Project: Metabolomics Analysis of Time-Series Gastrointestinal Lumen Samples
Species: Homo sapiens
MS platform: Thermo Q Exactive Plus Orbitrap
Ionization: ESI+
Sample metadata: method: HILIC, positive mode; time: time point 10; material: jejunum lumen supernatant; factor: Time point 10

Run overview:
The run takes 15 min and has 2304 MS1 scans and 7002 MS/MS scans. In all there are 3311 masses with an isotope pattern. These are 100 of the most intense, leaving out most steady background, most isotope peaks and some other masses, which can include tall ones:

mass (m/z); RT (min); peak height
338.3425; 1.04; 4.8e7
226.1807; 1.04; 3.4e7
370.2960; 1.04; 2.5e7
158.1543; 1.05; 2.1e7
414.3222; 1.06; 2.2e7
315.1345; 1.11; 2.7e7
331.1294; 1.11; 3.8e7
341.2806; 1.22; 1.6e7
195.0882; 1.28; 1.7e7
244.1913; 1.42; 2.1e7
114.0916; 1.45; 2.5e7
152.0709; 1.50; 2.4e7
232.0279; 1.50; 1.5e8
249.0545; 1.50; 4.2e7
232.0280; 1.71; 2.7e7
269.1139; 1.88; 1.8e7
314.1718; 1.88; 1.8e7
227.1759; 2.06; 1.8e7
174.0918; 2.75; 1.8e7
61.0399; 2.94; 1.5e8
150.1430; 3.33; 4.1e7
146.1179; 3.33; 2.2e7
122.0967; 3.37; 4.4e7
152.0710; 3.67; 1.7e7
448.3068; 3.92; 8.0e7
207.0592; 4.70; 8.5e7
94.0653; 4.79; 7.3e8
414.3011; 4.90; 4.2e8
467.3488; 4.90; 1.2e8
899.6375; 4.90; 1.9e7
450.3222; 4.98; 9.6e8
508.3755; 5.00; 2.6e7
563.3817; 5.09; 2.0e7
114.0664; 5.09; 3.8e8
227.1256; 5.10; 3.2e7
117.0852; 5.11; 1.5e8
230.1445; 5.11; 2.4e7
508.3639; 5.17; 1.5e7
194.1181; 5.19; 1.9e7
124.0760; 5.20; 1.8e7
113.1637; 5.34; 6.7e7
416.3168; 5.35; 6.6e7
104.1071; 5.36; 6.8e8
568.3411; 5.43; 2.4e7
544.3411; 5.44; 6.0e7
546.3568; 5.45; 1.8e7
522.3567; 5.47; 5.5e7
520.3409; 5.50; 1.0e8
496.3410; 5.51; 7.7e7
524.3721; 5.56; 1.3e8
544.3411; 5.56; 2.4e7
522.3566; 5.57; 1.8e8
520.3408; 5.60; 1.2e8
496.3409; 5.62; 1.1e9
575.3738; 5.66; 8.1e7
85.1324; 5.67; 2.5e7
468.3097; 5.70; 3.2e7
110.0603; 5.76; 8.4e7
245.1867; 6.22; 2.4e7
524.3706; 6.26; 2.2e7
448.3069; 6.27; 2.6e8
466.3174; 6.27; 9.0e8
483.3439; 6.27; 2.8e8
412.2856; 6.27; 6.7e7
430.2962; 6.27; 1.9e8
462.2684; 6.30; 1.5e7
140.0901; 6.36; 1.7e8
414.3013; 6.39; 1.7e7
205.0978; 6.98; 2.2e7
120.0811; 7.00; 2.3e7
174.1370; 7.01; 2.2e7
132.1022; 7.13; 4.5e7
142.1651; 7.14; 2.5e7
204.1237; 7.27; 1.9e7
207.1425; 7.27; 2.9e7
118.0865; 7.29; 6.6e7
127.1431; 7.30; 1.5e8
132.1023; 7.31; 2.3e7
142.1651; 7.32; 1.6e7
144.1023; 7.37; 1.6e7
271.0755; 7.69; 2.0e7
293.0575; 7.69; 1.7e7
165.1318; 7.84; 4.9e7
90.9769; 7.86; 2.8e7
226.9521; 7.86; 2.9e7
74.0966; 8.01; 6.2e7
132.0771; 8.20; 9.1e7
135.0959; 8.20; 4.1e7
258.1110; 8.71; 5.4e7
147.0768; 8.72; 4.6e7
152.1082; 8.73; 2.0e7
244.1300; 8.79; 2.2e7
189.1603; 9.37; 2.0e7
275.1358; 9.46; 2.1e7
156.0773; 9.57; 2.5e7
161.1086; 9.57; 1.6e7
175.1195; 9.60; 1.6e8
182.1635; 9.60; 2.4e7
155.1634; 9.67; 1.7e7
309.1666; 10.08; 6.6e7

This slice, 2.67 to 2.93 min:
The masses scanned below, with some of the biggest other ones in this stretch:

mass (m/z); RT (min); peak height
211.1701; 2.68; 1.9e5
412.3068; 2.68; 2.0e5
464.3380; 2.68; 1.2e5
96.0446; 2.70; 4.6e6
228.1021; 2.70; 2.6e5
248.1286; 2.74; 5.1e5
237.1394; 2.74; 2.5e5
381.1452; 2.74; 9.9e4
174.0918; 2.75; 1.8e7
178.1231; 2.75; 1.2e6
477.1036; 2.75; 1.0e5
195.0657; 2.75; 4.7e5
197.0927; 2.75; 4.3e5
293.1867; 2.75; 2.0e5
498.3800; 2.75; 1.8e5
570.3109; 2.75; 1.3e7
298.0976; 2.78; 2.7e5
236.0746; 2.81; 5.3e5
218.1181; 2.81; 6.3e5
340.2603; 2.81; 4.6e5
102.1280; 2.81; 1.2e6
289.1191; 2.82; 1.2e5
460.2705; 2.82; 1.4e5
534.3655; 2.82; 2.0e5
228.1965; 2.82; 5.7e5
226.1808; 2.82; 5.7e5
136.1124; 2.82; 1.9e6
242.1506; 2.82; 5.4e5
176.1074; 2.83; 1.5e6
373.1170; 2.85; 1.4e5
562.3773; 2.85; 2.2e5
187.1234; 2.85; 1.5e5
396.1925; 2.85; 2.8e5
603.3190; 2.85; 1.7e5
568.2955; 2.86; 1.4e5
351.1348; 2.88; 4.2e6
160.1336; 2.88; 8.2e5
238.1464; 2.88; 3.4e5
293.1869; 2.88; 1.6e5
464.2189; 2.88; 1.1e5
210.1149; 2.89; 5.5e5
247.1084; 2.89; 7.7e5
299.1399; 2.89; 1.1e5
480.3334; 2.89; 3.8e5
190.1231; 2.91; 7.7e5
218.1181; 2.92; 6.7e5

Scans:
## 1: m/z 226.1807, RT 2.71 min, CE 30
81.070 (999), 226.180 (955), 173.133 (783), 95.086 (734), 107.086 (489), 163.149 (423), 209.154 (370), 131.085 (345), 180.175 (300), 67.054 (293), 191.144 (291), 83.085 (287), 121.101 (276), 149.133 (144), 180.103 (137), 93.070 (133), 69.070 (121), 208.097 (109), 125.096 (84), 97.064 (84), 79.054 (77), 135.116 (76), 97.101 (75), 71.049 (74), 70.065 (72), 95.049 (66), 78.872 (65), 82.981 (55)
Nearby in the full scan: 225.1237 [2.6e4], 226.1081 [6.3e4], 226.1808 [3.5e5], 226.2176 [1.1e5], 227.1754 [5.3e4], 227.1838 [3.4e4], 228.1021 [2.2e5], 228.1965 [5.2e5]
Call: Ion formula C13H24NO2+; adduct and structure open. Estimated probability 0.99.
Assigned peaks: 226.180 C13H24NO2+ precursor; 209.154 C13H21O2+ (NH3 lost); 191.144 C13H19O+ (H2O + NH3 lost); 180.175 C12H22N+ (CH2O2 lost); 173.133 C13H17+ (2 H2O + NH3 lost); 163.149 C12H19+ (CH5NO2 lost); 149.133 C11H17+ (C2H7NO2 lost); 131.085 C10H11+; 125.096 C8H13O+; 121.101 C9H13+; 107.086 C8H11+; 97.101 C7H13+; 97.064 C6H9O+; 95.086 C7H11+; 95.049 C6H7O+; 93.070 C7H9+; 83.085 C6H11+; 81.070 C6H9+; 79.054 C6H7+; 71.049 C4H7O+; 70.065 C4H8N+; 69.070 C5H9+; 67.054 C5H7+

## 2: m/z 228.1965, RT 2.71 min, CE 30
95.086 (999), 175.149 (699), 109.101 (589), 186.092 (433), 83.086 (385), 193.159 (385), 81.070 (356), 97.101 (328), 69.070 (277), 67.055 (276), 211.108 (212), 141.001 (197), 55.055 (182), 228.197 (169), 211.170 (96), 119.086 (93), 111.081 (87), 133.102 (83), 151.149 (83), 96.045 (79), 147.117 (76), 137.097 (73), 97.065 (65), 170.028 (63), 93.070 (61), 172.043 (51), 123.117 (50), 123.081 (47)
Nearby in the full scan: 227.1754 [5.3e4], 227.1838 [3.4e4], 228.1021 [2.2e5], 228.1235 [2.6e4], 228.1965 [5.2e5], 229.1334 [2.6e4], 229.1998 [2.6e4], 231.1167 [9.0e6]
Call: Ion formula C13H26NO2+; adduct and structure open. Estimated probability 1.00. Class: Fatty Acyls.
Assigned peaks: 228.197 C13H26NO2+ precursor; 211.170 C13H23O2+ (NH3 lost); 193.159 C13H21O+ (H2O + NH3 lost); 175.149 C13H19+ (2 H2O + NH3 lost); 151.149 C11H19+ (C2H7NO2 lost); 147.117 C11H15+; 133.102 C10H13+; 123.117 C9H15+; 123.081 C8H11O+; 119.086 C9H11+; 111.081 C7H11O+; 109.101 C8H13+; 97.101 C7H13+; 97.065 C6H9O+; 96.045 C5H6NO+; 95.086 C7H11+; 93.070 C7H9+; 83.086 C6H11+; 81.070 C6H9+; 69.070 C5H9+; 67.055 C5H7+; 55.055 C4H7+

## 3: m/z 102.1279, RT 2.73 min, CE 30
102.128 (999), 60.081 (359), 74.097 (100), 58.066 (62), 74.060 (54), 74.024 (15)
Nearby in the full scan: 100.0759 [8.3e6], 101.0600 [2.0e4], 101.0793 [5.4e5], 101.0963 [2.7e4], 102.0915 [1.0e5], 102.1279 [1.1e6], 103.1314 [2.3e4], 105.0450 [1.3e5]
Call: Ion formula C6H16N+; adduct and structure open. Estimated probability 1.00.
Assigned peaks: 102.128 C6H16N+ precursor; 74.097 C4H12N+ (C2H4 lost); 60.081 C3H10N+ (C3H6 lost); 58.066 C3H8N+ (C3H8 lost)

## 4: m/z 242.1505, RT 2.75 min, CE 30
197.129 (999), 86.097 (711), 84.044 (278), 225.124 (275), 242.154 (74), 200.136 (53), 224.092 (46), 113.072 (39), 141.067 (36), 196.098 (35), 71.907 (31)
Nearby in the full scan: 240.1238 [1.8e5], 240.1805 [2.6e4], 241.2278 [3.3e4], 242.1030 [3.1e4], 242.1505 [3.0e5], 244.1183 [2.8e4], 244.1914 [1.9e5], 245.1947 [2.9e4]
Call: [M+H]+ of C11H19N3O3; a weak lead is CC(C)CC1NC(=O)C(CCC(N)=O)NC1=O or something close to it. Estimated probability 0.62.
Assigned peaks: 225.124 C11H17N2O3+ (NH3 lost); 197.129 C10H17N2O2+ (CH3NO lost); 86.097 C5H12N+; 84.044 C4H6NO+

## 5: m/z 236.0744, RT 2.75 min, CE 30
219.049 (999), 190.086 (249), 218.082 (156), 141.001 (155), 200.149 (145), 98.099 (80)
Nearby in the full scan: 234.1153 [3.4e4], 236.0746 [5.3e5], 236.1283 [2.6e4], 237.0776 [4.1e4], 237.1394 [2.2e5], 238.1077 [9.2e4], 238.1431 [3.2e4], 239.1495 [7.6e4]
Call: Tentative composition C12H14NO2S+. This scan alone may not settle the call. Estimated probability 0.86.
Assigned peaks: 219.049 C12H11O2S+ (NH3 lost); 141.001 C6H5O2S+ (C6H9N lost)

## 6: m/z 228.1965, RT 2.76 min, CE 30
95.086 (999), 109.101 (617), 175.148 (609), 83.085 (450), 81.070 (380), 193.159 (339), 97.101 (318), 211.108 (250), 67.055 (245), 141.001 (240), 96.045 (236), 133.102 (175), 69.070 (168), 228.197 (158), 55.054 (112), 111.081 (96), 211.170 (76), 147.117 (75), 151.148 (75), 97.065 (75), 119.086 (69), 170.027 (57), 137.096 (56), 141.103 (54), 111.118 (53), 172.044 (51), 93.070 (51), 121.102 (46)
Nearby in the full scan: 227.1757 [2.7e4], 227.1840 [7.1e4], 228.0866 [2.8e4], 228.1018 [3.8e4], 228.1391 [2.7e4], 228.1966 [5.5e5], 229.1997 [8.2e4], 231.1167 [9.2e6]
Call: Ion formula C13H26NO2+; adduct and structure open. Estimated probability 1.00.
Assigned peaks: 228.197 C13H26NO2+ precursor; 211.170 C13H23O2+ (NH3 lost); 193.159 C13H21O+ (H2O + NH3 lost); 175.148 C13H19+ (2 H2O + NH3 lost); 151.148 C11H19+ (C2H7NO2 lost); 147.117 C11H15+; 133.102 C10H13+; 121.102 C9H13+; 119.086 C9H11+; 111.118 C8H15+; 111.081 C7H11O+; 109.101 C8H13+; 97.101 C7H13+; 97.065 C6H9O+; 96.045 C5H6NO+; 95.086 C7H11+; 93.070 C7H9+; 83.085 C6H11+; 81.070 C6H9+; 69.070 C5H9+; 67.055 C5H7+; 55.054 C4H7+

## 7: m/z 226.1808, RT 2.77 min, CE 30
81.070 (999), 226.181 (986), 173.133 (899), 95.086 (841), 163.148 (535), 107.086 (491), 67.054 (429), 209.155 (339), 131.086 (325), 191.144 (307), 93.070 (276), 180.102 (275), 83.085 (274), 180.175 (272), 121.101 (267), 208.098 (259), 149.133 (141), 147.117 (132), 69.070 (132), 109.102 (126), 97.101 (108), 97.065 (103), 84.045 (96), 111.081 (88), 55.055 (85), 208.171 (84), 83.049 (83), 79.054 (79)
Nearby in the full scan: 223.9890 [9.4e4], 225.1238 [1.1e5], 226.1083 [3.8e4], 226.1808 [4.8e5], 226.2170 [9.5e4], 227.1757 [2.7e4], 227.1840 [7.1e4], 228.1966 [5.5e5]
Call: Ion formula C13H24NO2+; adduct and structure open. Estimated probability 0.99.
Assigned peaks: 226.181 C13H24NO2+ precursor; 209.155 C13H21O2+ (NH3 lost); 208.171 C13H22NO+ (H2O lost); 191.144 C13H19O+ (H2O + NH3 lost); 180.175 C12H22N+ (CH2O2 lost); 173.133 C13H17+ (2 H2O + NH3 lost); 163.148 C12H19+ (CH5NO2 lost); 149.133 C11H17+ (C2H7NO2 lost); 147.117 C11H15+; 131.086 C10H11+; 121.101 C9H13+; 111.081 C7H11O+; 109.102 C8H13+; 107.086 C8H11+; 97.101 C7H13+; 97.065 C6H9O+; 95.086 C7H11+; 93.070 C7H9+; 84.045 C4H6NO+; 83.085 C6H11+; 83.049 C5H7O+; 81.070 C6H9+; 79.054 C6H7+; 69.070 C5H9+; 67.054 C5H7+; 55.055 C4H7+

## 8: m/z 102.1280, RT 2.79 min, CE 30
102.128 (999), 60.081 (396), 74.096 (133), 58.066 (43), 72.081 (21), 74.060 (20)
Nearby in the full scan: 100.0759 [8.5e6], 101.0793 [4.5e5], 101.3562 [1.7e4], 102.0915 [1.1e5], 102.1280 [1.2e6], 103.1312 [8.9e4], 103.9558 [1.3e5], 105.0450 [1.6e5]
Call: Ion formula C6H16N+; adduct and structure open. Estimated probability 1.00.
Assigned peaks: 102.128 C6H16N+ precursor; 74.096 C4H12N+ (C2H4 lost); 72.081 C4H10N+ (C2H6 lost); 60.081 C3H10N+ (C3H6 lost); 58.066 C3H8N+ (C3H8 lost)

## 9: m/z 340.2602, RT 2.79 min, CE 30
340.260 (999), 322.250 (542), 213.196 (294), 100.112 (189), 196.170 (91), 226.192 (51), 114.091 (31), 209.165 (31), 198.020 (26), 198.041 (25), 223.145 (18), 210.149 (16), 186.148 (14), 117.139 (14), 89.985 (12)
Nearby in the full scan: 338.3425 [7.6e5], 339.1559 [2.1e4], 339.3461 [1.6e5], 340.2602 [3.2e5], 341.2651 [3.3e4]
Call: C18H34N3O3+; most likely C18H33N3O3 as [M+H]+. No structure assigned. Estimated probability 0.90.
Assigned peaks: 340.260 C18H34N3O3+ precursor; 322.250 C18H32N3O2+ (H2O lost); 226.192 C12H24N3O+; 213.196 C12H25N2O+; 209.165 C12H21N2O+; 196.170 C12H22NO+; 114.091 C6H12NO+; 100.112 C6H14N+
Structure candidates for C18H33N3O3 [M+H]+, most likely first: O=C1CCCCCNC(=O)CCCCC(=O)NCCCCCCN1 (in silico) (0.17); O=C1CCCCCNC(=O)CCCCCNC(=O)CCCCCN1 (0.12); none of these (0.71)

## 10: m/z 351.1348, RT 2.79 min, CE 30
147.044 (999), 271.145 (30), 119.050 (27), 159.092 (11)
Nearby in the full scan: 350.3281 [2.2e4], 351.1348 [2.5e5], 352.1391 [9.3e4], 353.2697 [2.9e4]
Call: C20H19N2O4+; most likely C20H18N2O4 as [M+H]+. No structure assigned. Estimated probability 1.00.
Assigned peaks: 147.044 C9H7O2+
Structure candidates for C20H18N2O4 [M+H]+, most likely first: O=C(C=Cc1ccc(O)cc1)NC(Cc1c[nH]c2ccccc12)C(=O)O (0.38); none of these (0.62)

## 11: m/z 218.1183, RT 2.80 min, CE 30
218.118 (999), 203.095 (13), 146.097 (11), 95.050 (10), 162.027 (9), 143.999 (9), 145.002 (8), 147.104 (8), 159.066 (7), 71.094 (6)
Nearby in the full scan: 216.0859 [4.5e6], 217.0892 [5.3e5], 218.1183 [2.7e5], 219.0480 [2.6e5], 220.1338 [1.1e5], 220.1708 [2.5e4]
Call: Tentative composition C13H16NO2+. Estimated probability 0.51.
Assigned peaks: 218.118 C13H16NO2+ precursor; 203.095 C12H13NO2+•; 147.104 C10H13N+•; 146.097 C10H12N+ (C3H4O2 lost); 95.050 C6H7O+

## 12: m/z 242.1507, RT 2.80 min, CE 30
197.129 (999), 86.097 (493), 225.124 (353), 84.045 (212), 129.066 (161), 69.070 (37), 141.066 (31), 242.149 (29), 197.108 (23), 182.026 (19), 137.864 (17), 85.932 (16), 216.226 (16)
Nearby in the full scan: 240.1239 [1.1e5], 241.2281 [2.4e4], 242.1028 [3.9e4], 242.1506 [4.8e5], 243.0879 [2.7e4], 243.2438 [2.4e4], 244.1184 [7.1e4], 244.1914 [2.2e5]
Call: [M+H]+ of C11H19N3O3; a weak lead is CC(C)CC1NC(=O)C(CCC(N)=O)NC1=O or something close to it. Estimated probability 0.64. Class: Carboxylic acids and derivatives.
Assigned peaks: 242.149 C11H20N3O3+ precursor; 225.124 C11H17N2O3+ (NH3 lost); 197.129 C10H17N2O2+ (CH3NO lost); 129.066 C5H9N2O2+; 86.097 C5H12N+; 84.045 C4H6NO+

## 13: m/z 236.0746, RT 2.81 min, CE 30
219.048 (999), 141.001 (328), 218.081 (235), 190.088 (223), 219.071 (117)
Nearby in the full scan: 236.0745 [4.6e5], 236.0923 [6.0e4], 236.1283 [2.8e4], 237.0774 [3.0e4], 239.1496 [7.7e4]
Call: Ion formula C12H14NO2S+; adduct and structure open. Estimated probability 0.91.
Assigned peaks: 219.071 C12H13NOS+•; 219.048 C12H11O2S+ (NH3 lost); 190.088 C11H12NO2+ (CH2S lost); 141.001 C6H5O2S+ (C6H9N lost)

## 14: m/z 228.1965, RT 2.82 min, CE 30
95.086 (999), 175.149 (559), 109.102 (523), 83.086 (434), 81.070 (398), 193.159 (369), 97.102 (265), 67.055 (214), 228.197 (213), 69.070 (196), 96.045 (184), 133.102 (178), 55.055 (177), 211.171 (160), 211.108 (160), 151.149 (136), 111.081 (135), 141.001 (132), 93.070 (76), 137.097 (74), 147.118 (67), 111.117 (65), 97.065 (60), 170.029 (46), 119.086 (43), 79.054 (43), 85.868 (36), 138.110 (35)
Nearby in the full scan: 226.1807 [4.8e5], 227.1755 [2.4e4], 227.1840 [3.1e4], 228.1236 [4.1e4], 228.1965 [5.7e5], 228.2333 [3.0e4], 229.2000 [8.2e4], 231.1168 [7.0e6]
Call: Ion formula C13H26NO2+; adduct and structure open. Estimated probability 1.00.
Assigned peaks: 228.197 C13H26NO2+ precursor; 211.171 C13H23O2+ (NH3 lost); 193.159 C13H21O+ (H2O + NH3 lost); 175.149 C13H19+ (2 H2O + NH3 lost); 151.149 C11H19+ (C2H7NO2 lost); 147.118 C11H15+; 133.102 C10H13+; 119.086 C9H11+; 111.117 C8H15+; 111.081 C7H11O+; 109.102 C8H13+; 97.102 C7H13+; 97.065 C6H9O+; 96.045 C5H6NO+; 95.086 C7H11+; 93.070 C7H9+; 83.086 C6H11+; 81.070 C6H9+; 79.054 C6H7+; 69.070 C5H9+; 67.055 C5H7+; 55.055 C4H7+

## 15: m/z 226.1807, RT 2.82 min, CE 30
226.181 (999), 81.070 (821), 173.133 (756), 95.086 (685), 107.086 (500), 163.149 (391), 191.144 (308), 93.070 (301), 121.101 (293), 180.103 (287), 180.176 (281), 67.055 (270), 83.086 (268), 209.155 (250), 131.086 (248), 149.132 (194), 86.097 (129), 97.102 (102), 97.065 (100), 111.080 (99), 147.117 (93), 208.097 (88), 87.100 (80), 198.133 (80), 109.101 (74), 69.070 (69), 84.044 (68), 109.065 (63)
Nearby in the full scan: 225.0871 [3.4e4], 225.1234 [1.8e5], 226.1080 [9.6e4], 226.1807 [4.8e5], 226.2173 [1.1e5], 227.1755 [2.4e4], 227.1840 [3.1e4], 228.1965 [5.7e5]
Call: Ion formula C13H24NO2+; adduct and structure open. Estimated probability 0.99.
Assigned peaks: 226.181 C13H24NO2+ precursor; 209.155 C13H21O2+ (NH3 lost); 191.144 C13H19O+ (H2O + NH3 lost); 180.176 C12H22N+ (CH2O2 lost); 173.133 C13H17+ (2 H2O + NH3 lost); 163.149 C12H19+ (CH5NO2 lost); 149.132 C11H17+ (C2H7NO2 lost); 147.117 C11H15+; 131.086 C10H11+; 121.101 C9H13+; 111.080 C7H11O+; 109.101 C8H13+; 109.065 C7H9O+; 107.086 C8H11+; 97.102 C7H13+; 97.065 C6H9O+; 95.086 C7H11+; 93.070 C7H9+; 86.097 C5H12N+; 84.044 C4H6NO+; 83.086 C6H11+; 81.070 C6H9+; 69.070 C5H9+; 67.055 C5H7+

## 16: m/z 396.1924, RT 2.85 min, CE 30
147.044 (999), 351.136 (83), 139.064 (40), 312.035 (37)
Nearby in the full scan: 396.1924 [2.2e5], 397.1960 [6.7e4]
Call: Ion formula C22H26N3O4+; adduct and structure open. Estimated probability 0.90.
Assigned peaks: 351.136 C20H19N2O4+ (C2H7N lost); 147.044 C9H7O2+

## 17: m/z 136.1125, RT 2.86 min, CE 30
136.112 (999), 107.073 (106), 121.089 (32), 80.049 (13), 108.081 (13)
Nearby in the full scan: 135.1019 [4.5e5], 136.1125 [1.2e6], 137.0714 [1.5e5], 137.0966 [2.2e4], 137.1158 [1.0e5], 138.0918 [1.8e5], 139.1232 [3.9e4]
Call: Ion formula C9H14N+; adduct and structure open. Estimated probability 1.00.
Assigned peaks: 136.112 C9H14N+ precursor; 121.089 C8H11N+•; 108.081 C7H10N+ (C2H4 lost); 107.073 C7H9N+•; 80.049 C5H6N+ (C4H8 lost)

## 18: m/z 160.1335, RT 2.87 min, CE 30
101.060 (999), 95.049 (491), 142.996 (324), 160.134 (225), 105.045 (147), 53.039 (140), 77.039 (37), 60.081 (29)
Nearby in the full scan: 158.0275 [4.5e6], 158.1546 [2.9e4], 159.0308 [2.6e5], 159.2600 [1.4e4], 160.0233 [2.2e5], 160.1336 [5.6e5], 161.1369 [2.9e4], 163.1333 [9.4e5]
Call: Ion formula C8H18NO2+; adduct and structure open. Estimated probability 0.98.
Assigned peaks: 160.134 C8H18NO2+ precursor; 101.060 C5H9O2+ (C3H9N lost); 53.039 C4H5+

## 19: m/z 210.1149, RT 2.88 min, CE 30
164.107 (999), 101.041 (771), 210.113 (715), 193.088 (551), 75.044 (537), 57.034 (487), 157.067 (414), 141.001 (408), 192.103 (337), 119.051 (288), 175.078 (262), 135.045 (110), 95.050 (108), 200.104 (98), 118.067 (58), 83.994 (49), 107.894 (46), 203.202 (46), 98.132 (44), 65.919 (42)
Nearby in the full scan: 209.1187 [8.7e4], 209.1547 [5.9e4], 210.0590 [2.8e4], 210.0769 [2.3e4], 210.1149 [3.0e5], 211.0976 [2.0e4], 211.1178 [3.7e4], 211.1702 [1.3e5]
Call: Tentative composition C11H16NO3+.

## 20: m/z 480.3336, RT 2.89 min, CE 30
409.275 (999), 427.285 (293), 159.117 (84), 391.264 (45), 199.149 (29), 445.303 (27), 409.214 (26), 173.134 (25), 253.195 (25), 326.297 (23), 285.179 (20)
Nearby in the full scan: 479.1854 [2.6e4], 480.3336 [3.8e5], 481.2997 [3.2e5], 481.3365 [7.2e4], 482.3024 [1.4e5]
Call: C27H46NO6+; most likely C27H42O6 as [M+NH4]+. No structure assigned. Estimated probability 0.91.
Assigned peaks: 427.285 C27H39O4+ (2 H2O + NH3 lost); 409.275 C27H37O3+; 391.264 C27H35O2+; 159.117 C12H15+

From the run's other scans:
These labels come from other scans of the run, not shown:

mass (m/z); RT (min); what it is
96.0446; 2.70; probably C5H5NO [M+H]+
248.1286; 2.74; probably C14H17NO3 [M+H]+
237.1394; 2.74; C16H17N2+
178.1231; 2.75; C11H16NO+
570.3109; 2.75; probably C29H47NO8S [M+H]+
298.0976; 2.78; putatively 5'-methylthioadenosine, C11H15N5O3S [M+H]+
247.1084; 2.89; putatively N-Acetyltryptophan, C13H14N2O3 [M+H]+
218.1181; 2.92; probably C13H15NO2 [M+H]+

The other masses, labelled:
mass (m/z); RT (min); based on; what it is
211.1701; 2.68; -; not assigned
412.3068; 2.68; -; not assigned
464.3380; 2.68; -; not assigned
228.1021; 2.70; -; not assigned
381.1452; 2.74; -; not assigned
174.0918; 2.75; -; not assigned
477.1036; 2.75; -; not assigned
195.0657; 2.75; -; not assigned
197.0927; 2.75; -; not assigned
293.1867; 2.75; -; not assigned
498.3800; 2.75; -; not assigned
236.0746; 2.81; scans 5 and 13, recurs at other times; tentatively C12H14NO2S+ (perhaps background, or a peak's tail)
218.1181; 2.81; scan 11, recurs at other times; tentatively C13H16NO2+ (perhaps background, or a peak's tail)
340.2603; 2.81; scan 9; probably C18H33N3O3 [M+H]+
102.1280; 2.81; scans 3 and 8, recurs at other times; C6H16N+ (perhaps background, or a peak's tail)
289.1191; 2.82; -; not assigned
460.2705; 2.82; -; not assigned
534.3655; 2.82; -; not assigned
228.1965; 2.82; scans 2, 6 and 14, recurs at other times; C13H26NO2+ (perhaps background, or a peak's tail)
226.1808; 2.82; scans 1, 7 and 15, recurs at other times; C13H24NO2+ (perhaps background, or a peak's tail)
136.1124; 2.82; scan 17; C9H14N+
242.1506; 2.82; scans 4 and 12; tentatively CC(C)CC1NC(=O)C(CCC(N)=O)NC1=O or an isomer, C11H19N3O3 [M+H]+
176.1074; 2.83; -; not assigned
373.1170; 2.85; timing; probably [M+Na]+ of the molecule that gives 351.1348 (C20H18N2O4)
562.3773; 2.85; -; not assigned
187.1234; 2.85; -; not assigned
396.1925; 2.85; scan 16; C22H26N3O4+
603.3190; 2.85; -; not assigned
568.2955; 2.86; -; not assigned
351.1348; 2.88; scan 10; probably C20H18N2O4 [M+H]+
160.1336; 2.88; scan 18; C8H18NO2+
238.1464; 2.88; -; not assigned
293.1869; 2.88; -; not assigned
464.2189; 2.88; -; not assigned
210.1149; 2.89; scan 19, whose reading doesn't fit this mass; not assigned
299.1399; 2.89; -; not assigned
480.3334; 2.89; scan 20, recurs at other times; probably C27H42O6 [M+NH4]+ (perhaps background, or a peak's tail)
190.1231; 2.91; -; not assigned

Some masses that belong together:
- At 2.88 min, 2 masses probably come from one molecule, C20H18N2O4: 351.1348 [M+H]+ and 373.1170 [M+Na]+.